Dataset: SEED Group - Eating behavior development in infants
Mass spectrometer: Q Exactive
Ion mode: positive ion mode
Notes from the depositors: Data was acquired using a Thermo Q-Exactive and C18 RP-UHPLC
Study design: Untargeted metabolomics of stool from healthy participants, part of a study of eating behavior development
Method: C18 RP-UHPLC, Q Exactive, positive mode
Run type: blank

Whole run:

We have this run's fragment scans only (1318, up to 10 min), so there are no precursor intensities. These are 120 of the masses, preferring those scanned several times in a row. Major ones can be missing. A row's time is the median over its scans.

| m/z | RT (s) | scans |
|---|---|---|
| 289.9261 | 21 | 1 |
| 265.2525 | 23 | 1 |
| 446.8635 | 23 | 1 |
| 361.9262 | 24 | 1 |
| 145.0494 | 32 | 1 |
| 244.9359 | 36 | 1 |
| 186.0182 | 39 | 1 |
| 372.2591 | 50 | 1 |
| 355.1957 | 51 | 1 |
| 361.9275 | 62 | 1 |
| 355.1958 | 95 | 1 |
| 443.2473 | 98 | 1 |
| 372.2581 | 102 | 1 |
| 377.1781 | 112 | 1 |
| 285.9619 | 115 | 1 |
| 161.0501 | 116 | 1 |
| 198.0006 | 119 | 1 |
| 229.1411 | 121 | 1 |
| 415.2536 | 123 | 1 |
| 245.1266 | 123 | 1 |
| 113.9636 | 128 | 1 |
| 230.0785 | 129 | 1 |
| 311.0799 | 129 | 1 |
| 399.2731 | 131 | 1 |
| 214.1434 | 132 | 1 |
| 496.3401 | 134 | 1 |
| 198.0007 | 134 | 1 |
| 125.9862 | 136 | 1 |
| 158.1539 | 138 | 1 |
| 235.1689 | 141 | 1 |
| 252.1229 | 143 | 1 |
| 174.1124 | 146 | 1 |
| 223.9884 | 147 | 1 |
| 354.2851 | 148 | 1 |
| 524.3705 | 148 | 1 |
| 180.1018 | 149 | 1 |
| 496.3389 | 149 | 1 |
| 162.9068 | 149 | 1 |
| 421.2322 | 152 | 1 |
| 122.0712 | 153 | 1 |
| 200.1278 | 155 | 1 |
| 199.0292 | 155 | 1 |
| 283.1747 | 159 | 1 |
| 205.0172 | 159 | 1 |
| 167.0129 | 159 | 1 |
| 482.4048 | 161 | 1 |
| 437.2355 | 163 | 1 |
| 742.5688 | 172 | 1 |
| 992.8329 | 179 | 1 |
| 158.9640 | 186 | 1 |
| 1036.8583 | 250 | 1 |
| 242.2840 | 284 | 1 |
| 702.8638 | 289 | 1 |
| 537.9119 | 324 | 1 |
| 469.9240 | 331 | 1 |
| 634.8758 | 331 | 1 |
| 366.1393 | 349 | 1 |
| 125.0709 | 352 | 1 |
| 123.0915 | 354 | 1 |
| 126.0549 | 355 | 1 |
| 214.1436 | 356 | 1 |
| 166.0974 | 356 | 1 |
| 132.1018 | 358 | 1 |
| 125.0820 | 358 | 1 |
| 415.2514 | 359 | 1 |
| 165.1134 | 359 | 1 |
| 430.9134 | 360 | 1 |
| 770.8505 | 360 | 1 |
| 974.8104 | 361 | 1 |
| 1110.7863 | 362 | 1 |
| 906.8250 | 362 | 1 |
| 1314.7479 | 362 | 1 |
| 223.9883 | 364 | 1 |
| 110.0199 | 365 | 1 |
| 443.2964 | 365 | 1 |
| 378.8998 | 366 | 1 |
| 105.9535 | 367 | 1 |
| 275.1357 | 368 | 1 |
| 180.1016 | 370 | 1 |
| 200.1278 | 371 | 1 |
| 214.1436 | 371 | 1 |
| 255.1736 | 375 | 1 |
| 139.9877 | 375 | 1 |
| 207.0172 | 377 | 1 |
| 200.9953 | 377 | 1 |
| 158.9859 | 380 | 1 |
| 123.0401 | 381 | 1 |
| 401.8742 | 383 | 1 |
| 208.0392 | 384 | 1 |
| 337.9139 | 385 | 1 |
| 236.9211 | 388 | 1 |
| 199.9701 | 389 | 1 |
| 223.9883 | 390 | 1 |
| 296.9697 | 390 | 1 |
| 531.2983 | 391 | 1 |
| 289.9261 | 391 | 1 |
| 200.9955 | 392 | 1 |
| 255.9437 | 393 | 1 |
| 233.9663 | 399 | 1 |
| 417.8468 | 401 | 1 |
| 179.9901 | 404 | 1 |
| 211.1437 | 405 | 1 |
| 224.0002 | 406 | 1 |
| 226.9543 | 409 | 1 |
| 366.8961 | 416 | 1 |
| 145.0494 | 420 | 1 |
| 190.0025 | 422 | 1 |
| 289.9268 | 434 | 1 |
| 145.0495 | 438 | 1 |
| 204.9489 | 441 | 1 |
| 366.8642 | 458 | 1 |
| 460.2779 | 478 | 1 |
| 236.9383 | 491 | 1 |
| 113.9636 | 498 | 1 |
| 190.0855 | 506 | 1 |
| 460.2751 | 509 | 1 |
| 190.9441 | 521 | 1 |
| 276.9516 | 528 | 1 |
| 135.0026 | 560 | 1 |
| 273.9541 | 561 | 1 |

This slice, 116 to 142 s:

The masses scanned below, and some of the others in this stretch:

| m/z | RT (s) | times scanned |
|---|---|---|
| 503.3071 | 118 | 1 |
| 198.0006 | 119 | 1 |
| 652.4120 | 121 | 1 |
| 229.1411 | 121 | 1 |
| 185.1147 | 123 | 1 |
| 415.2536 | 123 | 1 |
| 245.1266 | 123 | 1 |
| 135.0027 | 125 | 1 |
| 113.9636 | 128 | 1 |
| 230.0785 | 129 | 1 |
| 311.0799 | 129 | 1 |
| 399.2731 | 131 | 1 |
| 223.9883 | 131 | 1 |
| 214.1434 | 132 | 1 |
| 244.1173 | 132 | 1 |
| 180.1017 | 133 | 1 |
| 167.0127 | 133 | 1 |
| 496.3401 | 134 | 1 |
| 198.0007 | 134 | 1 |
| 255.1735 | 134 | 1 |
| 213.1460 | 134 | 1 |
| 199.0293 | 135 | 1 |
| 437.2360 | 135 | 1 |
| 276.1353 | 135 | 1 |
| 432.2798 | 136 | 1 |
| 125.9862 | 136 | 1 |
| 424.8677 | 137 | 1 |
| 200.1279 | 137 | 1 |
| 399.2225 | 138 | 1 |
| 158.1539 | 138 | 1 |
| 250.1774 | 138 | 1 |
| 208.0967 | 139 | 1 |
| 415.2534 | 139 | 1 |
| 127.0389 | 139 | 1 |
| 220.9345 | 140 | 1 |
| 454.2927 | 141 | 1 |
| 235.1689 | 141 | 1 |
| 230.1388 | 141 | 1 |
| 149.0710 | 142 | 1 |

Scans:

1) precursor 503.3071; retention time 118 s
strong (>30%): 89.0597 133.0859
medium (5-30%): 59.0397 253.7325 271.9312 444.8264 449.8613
[M+H]+ of C22H46O12, probably undecaethylene glycol, OCCOCCOCCOCCOCCOCCOCCOCCOCCOCCOCCO. Confidence 0.80.
Structure candidates for C22H46O12 [M+H]+, most likely first: undecaethylene glycol, OCCOCCOCCOCCOCCOCCOCCOCCOCCOCCOCCO: 80% | not listed: 20%
Assigned peaks: 89.0597 C4H9O2+ | 133.0859 C6H13O3+

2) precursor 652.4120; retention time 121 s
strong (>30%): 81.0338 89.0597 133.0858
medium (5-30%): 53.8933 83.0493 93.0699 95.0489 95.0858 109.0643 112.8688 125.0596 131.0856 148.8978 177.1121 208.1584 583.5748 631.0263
[M+NH4]+ of C28H58O15, probably HO-PEG14-OH, OCCOCCOCCOCCOCCOCCOCCOCCOCCOCCOCCOCCOCCOCCO. Confidence 0.76.
Structure candidates for C28H58O15 [M+NH4]+, most likely first: HO-PEG14-OH, OCCOCCOCCOCCOCCOCCOCCOCCOCCOCCOCCOCCOCCOCCO: 76% | not listed: 24%
Assigned peaks: 81.0338 C5H5O+ | 83.0493 C5H7O+ | 89.0597 C4H9O2+ | 93.0699 C7H9+ | 95.0489 C6H7O+ | 95.0858 C7H11+ | 109.0643 C7H9O+ | 125.0596 C7H9O2+ | 131.0856 C10H11+ | 133.0858 C6H13O3+ | 177.1121 C8H17O4+

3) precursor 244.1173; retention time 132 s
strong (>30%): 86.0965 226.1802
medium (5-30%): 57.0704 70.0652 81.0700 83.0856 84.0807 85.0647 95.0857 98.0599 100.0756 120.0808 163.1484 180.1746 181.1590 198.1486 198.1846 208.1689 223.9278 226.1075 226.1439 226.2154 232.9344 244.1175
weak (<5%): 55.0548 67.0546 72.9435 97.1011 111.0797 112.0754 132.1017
Composition C11H18NO5+; not identified further. A better scan would help confirm this. Some main peaks are unassigned, so the spectrum may be mixed.

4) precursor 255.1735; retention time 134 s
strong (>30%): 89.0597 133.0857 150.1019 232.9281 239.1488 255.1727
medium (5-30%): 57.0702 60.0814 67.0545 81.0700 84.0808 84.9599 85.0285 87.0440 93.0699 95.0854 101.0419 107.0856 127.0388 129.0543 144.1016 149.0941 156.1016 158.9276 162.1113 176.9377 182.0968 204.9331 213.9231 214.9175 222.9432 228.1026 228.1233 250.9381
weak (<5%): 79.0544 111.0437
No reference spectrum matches. No formula scored well. Low-mass fragments fit 107.0856 C8H11+, 95.0854 C7H11+, 93.0699 C7H9+, 81.0700 C6H9+, 67.0545 C5H7+, 60.0814 C3H10N+, 57.0702 C4H9+.

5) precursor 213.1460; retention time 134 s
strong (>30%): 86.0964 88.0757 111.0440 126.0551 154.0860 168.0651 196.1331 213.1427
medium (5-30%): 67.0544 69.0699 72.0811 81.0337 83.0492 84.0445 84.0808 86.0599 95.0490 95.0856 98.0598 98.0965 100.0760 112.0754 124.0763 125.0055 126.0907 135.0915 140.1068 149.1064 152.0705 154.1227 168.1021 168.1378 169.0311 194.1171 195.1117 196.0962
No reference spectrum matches. No formula scored well. Low-mass fragments fit 154.1227 C9H16NO+, 154.0860 C8H12NO2+, 140.1068 C8H14NO+.

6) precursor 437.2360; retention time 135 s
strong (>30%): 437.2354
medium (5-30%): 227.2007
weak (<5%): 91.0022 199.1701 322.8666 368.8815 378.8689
[M+Na]+ of C18H38O10, probably Nonaethylene glycol, OCCOCCOCCOCCOCCOCCOCCOCCOCCO. Another ion of the same compound would help confirm this. Confidence 0.82.
Assigned peaks: 91.0022 C2H3O4+ | 199.1701 C12H23O2+ | 227.2007 C14H27O2+ | 437.2354 C18H38NaO10+ (precursor)

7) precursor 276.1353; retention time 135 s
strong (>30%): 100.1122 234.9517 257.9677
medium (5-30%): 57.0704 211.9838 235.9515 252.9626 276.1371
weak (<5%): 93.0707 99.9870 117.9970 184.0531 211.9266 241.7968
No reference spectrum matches. No formula scored well. Low-mass fragments fit 100.1122 C6H14N+, 57.0704 C4H9+.

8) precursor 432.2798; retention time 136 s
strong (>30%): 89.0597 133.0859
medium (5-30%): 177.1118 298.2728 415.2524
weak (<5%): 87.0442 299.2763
[M+NH4]+ of C18H38O10, probably Nonaethylene glycol, OCCOCCOCCOCCOCCOCCOCCOCCOCCO. Confidence 0.87. Class: Organooxygen compounds.
Structure candidates for C18H38O10 [M+NH4]+, most likely first: Nonaethylene glycol, OCCOCCOCCOCCOCCOCCOCCOCCOCCO: 87% | not listed: 13%
Assigned peaks: 89.0597 C4H9O2+ | 133.0859 C6H13O3+ | 177.1118 C8H17O4+ | 415.2524 C18H39O10+ (loss of NH3)

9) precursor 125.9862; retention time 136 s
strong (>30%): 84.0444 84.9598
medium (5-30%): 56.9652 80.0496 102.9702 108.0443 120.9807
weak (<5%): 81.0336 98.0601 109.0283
Probably not a sample metabolite as such: calcium adduct ion, CaC3H4NO2+. Confidence 0.65.

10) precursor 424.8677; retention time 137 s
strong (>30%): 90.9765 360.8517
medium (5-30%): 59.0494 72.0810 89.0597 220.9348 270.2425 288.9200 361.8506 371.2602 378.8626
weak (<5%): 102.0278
Reads as inorganic or metal-containing ion. Confidence 0.80.

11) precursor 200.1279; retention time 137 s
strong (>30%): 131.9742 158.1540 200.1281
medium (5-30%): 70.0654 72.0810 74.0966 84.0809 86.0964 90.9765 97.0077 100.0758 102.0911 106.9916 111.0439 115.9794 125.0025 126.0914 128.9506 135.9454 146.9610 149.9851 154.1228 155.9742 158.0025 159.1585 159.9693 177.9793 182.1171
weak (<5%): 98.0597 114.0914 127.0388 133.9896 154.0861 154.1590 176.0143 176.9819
Ion C10H18NO3+, likely [M+H]+ of C10H17NO3; structure open. Some main peaks are unassigned, so the spectrum may be mixed.

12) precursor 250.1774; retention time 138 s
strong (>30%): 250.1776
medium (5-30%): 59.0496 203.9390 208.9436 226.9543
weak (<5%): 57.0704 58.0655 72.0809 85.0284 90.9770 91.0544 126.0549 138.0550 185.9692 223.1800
Composition C13H25NNaO2+; not identified further. Another ion of the same compound would help confirm this.

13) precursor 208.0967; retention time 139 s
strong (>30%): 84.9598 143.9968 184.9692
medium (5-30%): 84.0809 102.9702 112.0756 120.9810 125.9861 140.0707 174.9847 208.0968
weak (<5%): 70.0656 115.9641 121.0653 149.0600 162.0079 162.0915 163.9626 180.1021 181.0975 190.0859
Composition C11H14NO3+; not identified further. A better scan would help confirm this. Some main peaks are unassigned, so the spectrum may be mixed.

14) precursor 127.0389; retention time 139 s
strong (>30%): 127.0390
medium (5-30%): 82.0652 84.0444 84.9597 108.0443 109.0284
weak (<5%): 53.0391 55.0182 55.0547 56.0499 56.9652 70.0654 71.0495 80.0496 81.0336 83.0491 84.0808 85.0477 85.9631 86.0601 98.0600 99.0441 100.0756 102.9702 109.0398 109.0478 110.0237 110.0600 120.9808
Composition C6H7O3+; not identified further.

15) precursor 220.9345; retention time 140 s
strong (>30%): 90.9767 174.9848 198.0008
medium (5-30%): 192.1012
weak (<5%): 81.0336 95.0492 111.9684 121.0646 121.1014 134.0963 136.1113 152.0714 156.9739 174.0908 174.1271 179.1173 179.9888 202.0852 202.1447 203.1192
Reads as inorganic or metal-containing ion. Confidence 0.80.

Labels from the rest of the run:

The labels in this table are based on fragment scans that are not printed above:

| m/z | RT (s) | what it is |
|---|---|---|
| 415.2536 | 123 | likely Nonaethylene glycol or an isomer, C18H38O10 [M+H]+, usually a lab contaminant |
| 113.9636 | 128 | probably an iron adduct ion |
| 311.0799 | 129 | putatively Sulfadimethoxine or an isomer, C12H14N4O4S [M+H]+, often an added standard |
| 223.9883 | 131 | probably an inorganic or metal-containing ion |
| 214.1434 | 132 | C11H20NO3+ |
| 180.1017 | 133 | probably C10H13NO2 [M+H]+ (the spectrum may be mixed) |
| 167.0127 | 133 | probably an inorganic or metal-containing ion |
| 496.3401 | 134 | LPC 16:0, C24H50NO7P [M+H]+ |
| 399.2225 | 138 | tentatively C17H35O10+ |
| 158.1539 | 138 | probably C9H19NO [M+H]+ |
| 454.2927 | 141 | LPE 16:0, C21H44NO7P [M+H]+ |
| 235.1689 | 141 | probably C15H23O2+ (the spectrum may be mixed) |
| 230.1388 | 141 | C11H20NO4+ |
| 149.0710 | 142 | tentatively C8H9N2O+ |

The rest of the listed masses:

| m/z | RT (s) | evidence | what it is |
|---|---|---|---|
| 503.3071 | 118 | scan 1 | likely undecaethylene glycol, C22H46O12 [M+H]+, usually a lab contaminant |
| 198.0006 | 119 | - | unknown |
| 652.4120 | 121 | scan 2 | likely HO-PEG14-OH, C28H58O15 [M+NH4]+, usually a lab contaminant |
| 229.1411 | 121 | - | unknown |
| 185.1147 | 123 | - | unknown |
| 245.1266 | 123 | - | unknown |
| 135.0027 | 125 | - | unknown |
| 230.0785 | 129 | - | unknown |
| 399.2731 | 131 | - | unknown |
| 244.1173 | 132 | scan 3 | probably C11H18NO5+ (the spectrum may be mixed) |
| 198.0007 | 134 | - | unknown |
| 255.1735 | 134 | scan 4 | unknown |
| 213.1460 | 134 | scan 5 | unknown |
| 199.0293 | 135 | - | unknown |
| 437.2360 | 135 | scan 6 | likely Nonaethylene glycol, C18H38O10 [M+Na]+, usually a lab contaminant |
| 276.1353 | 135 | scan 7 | unknown |
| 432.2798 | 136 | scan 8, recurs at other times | likely Nonaethylene glycol, C18H38O10 [M+NH4]+, usually a lab contaminant (perhaps background, or a peak's tail) |
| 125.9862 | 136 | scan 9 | probably a calcium adduct ion |
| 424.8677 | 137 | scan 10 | probably an inorganic or metal-containing ion |
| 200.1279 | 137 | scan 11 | probably C10H17NO3 [M+H]+ (the spectrum may be mixed) |
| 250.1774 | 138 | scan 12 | probably C13H25NNaO2+ |
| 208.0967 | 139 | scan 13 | probably C11H14NO3+ (the spectrum may be mixed) |
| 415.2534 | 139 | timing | probably [M+H]+ of the molecule that gives 437.2360 (likely Nonaethylene glycol), usually a lab contaminant |
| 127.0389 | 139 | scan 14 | probably C6H7O3+ |
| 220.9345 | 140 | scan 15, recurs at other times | probably an inorganic or metal-containing ion (perhaps background, or a peak's tail) |

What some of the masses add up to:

- At 135 s, 2 masses probably come from one molecule, likely Nonaethylene glycol (C18H38O10), usually a lab contaminant: 437.2360 [M+Na]+ and 415.2534 [M+H]+.